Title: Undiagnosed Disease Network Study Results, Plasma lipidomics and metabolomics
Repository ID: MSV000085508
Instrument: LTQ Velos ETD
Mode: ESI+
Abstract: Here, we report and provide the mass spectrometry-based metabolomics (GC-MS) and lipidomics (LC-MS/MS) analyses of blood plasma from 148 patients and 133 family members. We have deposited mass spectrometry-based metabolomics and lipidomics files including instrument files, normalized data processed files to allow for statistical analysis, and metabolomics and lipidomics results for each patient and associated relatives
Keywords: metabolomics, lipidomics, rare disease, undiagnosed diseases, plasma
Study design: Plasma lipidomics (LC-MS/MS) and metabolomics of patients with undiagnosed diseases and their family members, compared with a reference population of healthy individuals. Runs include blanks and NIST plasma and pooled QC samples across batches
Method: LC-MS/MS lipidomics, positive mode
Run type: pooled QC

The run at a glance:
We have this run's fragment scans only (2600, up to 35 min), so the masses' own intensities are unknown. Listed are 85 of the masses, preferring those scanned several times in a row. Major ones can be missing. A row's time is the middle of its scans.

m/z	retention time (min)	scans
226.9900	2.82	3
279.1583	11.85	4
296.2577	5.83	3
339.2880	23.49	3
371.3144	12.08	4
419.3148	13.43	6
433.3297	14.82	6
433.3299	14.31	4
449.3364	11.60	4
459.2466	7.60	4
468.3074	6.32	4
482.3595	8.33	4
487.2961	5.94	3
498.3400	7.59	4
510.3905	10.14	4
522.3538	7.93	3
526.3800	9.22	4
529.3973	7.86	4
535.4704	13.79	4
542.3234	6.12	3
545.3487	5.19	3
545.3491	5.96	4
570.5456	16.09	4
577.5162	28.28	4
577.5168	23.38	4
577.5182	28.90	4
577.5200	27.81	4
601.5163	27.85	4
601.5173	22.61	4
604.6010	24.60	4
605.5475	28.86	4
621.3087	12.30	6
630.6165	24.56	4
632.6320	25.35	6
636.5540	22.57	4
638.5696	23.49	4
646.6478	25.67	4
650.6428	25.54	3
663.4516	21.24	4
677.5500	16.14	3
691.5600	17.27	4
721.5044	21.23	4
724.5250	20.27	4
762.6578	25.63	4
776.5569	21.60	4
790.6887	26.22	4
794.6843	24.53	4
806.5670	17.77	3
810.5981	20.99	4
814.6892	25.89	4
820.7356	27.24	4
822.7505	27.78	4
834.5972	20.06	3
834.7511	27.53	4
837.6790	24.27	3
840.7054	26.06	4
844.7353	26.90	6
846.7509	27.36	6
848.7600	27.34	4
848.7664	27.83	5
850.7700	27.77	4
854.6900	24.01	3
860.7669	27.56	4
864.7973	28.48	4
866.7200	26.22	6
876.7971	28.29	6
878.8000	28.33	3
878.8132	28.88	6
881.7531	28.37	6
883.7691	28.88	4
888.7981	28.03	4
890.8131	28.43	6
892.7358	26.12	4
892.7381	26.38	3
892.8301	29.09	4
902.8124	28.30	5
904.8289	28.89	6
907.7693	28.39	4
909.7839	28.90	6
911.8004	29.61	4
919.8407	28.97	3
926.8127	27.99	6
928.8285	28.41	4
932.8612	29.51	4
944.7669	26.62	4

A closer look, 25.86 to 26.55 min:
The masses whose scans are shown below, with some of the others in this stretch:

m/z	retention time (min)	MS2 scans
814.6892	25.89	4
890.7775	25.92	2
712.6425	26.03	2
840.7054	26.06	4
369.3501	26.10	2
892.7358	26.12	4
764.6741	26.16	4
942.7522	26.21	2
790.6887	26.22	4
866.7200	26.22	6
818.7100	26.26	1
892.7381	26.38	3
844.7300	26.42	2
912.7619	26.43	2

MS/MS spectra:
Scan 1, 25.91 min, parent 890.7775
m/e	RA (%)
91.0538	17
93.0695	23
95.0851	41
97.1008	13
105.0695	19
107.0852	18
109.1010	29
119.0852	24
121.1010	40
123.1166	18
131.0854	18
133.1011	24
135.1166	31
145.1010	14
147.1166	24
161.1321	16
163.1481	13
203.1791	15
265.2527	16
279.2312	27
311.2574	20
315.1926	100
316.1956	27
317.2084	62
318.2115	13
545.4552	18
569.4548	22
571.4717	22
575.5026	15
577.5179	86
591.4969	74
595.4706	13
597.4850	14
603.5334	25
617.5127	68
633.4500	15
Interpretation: Composition C55H104NO7+; not identified further. Estimated probability 0.92. Likely class: Glycerolipids.
Peak formulas, by exact mass: 91.0538 C7H7+; 93.0695 C7H9+; 95.0851 C7H11+; 97.1008 C7H13+; 105.0695 C8H9+; 107.0852 C8H11+; 109.1010 C8H13+; 119.0852 C9H11+; 121.1010 C9H13+; 123.1166 C9H15+; 131.0854 C10H11+; 133.1011 C10H13+; 135.1166 C10H15+; 145.1010 C11H13+; 147.1166 C11H15+; 161.1321 C12H17+; 163.1481 C12H19+; 203.1791 C15H23+; 265.2527 C18H33O+; 279.2312 C18H31O2+; 311.2574 C19H35O3+; 545.4552 C35H61O4+; 575.5026 C37H67O4+; 577.5179 C37H69O4+; 591.4969 C37H67O5+; 603.5334 C39H71O4+; 617.5127 C39H69O5+

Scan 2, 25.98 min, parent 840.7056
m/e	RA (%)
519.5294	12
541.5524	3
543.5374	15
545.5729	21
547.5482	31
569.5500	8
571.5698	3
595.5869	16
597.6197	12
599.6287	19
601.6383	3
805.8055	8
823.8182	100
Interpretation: Best ion formula, uncertain: C53H94NO6+.

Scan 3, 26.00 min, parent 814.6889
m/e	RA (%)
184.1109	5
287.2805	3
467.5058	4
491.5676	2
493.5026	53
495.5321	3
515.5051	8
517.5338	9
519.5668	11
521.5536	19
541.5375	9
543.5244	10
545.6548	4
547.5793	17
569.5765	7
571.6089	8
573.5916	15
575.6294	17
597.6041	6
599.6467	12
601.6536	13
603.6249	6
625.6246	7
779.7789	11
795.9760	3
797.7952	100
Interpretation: Best ion formula, uncertain: C51H92NO6+.

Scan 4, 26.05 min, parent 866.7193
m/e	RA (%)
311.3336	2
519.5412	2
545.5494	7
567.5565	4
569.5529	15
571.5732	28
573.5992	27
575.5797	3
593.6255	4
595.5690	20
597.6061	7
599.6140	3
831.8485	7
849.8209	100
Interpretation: Best ion formula, uncertain: C55H96NO6+. Much of the strong signal is not assigned to this ion.

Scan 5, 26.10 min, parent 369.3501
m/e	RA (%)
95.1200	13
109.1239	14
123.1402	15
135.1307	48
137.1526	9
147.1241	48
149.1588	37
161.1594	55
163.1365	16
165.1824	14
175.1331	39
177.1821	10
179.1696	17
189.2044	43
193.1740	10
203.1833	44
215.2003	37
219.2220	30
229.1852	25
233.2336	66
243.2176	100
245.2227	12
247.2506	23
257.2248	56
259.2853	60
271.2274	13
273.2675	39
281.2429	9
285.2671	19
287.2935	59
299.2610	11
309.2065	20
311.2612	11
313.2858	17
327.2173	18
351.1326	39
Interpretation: Composition C27H45+; not identified further. A better scan would help confirm this. Much of the strong signal is not assigned to this ion.

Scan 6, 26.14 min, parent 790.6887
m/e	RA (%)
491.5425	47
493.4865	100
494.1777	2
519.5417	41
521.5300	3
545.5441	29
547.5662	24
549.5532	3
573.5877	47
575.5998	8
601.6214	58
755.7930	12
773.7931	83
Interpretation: Composition C49H92NO6+; not identified further. A better scan would help confirm this.

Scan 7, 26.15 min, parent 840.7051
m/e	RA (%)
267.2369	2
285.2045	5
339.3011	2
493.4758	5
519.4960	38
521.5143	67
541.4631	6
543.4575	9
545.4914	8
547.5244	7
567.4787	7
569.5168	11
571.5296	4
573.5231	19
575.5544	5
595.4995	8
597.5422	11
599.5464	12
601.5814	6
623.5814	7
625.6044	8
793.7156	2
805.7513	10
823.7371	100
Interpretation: Best ion formula, uncertain: C53H94NO6+. A better scan would help confirm this.

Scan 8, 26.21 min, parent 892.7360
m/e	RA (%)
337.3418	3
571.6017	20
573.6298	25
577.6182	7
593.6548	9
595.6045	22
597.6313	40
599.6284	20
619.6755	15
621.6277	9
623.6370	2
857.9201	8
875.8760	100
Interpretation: Best ion formula, uncertain: C57H98NO6+. Estimated probability 0.85.
Peak formulas, by exact mass: 573.6298 C41H81+; 595.6045 C42H77N+•; 597.6313 C43H81+; 619.6755 C43H87O+

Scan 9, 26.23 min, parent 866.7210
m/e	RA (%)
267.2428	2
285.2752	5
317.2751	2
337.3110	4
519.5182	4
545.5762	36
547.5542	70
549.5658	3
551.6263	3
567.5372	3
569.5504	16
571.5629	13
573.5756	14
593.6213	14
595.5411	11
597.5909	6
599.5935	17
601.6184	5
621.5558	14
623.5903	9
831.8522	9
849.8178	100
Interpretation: Best ion formula, uncertain: C55H96NO6+.

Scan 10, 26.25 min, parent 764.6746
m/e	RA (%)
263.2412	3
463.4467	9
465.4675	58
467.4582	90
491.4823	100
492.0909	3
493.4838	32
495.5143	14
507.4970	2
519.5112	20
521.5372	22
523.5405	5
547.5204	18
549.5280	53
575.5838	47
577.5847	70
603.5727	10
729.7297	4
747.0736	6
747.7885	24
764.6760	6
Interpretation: Composition C47H90NO6+; not identified further. A better scan would help confirm this.

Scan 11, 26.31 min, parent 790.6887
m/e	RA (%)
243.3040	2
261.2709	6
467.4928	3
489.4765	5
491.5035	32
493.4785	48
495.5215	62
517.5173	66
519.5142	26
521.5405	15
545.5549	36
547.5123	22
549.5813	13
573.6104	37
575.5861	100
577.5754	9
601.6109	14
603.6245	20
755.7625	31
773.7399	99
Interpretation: Best ion formula, uncertain: C49H92NO6+. A better scan would help confirm this.

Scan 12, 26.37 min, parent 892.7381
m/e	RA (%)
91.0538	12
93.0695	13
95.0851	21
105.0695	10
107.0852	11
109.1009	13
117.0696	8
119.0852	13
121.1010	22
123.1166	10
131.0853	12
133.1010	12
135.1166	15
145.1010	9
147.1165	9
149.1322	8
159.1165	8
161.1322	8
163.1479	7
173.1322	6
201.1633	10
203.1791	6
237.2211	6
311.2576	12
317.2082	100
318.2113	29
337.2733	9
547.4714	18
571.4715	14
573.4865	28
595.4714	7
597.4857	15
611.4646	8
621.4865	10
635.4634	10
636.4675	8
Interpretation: Composition C57H98NO6+; not identified further. Estimated probability 0.91.
Peak formulas, by exact mass: 91.0538 C7H7+; 93.0695 C7H9+; 95.0851 C7H11+; 105.0695 C8H9+; 107.0852 C8H11+; 109.1009 C8H13+; 117.0696 C9H9+; 119.0852 C9H11+; 121.1010 C9H13+; 123.1166 C9H15+; 131.0853 C10H11+; 133.1010 C10H13+; 135.1166 C10H15+; 145.1010 C11H13+; 147.1165 C11H15+; 149.1322 C11H17+; 159.1165 C12H15+; 161.1322 C12H17+; 163.1479 C12H19+; 173.1322 C13H17+; 201.1633 C15H21+; 203.1791 C15H23+; 237.2211 C16H29O+; 311.2576 C19H35O3+; 337.2733 C21H37O3+; 547.4714 C35H63O4+; 571.4715 C37H63O4+; 573.4865 C37H65O4+; 595.4714 C39H63O4+; 597.4857 C39H65O4+; 611.4646 C39H63O5+; 621.4865 C41H65O4+; 635.4634 C41H63O5+

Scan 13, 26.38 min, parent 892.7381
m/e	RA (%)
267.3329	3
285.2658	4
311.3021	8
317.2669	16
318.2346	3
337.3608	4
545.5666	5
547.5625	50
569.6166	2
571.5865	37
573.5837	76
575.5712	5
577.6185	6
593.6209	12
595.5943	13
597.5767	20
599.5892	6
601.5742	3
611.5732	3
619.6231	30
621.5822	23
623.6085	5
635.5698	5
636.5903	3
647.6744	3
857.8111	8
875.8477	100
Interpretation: Best ion formula, uncertain: C57H98NO6+. A better scan would help confirm this.

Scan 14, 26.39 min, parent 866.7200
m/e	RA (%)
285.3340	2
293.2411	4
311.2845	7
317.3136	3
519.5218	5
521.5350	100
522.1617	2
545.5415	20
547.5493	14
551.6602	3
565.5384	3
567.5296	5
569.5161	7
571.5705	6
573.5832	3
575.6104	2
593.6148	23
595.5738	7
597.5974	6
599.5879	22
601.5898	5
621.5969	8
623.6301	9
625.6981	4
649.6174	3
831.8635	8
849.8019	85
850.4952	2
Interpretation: Best ion formula, uncertain: C55H96NO6+.

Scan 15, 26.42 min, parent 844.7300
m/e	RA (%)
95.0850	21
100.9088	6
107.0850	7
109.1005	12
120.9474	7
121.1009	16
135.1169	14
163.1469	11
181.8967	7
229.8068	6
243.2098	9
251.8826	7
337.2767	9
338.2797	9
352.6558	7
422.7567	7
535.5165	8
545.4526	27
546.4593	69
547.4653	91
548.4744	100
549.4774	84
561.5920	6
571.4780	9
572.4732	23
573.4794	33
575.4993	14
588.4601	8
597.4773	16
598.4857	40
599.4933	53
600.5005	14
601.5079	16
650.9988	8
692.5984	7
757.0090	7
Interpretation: Best ion formula, uncertain: C53H96NO6+. The selected precursor is its M+2 isotope peak.

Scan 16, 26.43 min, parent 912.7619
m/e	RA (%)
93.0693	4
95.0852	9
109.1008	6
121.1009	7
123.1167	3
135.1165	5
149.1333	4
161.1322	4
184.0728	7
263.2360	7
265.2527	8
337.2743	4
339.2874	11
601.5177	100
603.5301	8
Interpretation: Best ion formula, uncertain: C57H102NO7+.
Peak formulas, by exact mass: 93.0693 C7H9+; 95.0852 C7H11+; 109.1008 C8H13+; 121.1009 C9H13+; 135.1165 C10H15+; 263.2360 C18H31O+; 265.2527 C18H33O+; 337.2743 C21H37O3+; 339.2874 C21H39O3+; 601.5177 C39H69O4+

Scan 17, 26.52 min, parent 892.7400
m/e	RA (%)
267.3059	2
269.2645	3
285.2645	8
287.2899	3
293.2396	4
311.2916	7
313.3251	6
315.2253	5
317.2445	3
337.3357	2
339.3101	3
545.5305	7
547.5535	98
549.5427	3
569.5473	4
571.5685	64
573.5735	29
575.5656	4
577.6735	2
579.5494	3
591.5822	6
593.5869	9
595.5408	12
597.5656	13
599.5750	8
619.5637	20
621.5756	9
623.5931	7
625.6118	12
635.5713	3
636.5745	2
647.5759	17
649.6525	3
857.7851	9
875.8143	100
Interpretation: Best ion formula, uncertain: C57H98NO6+. A better scan would help confirm this.

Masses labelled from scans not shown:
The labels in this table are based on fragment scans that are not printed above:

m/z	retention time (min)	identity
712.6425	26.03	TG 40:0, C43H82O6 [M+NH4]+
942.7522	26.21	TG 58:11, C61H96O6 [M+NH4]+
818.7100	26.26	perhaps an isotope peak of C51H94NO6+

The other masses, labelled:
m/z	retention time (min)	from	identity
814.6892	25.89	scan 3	tentatively C51H92NO6+
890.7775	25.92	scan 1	C55H104NO7+
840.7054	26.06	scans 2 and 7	tentatively C53H94NO6+
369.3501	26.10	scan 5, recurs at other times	probably C27H45+ (the spectrum may be mixed) (perhaps background, or a peak's tail)
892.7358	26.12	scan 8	tentatively C57H98NO6+
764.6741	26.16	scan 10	probably C47H90NO6+
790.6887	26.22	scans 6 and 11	probably C49H92NO6+
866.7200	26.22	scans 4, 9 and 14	tentatively C55H96NO6+ (the spectrum may be mixed)
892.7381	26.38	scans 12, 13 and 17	C57H98NO6+
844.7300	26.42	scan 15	perhaps an isotope peak of C53H96NO6+
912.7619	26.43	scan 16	tentatively C57H102NO7+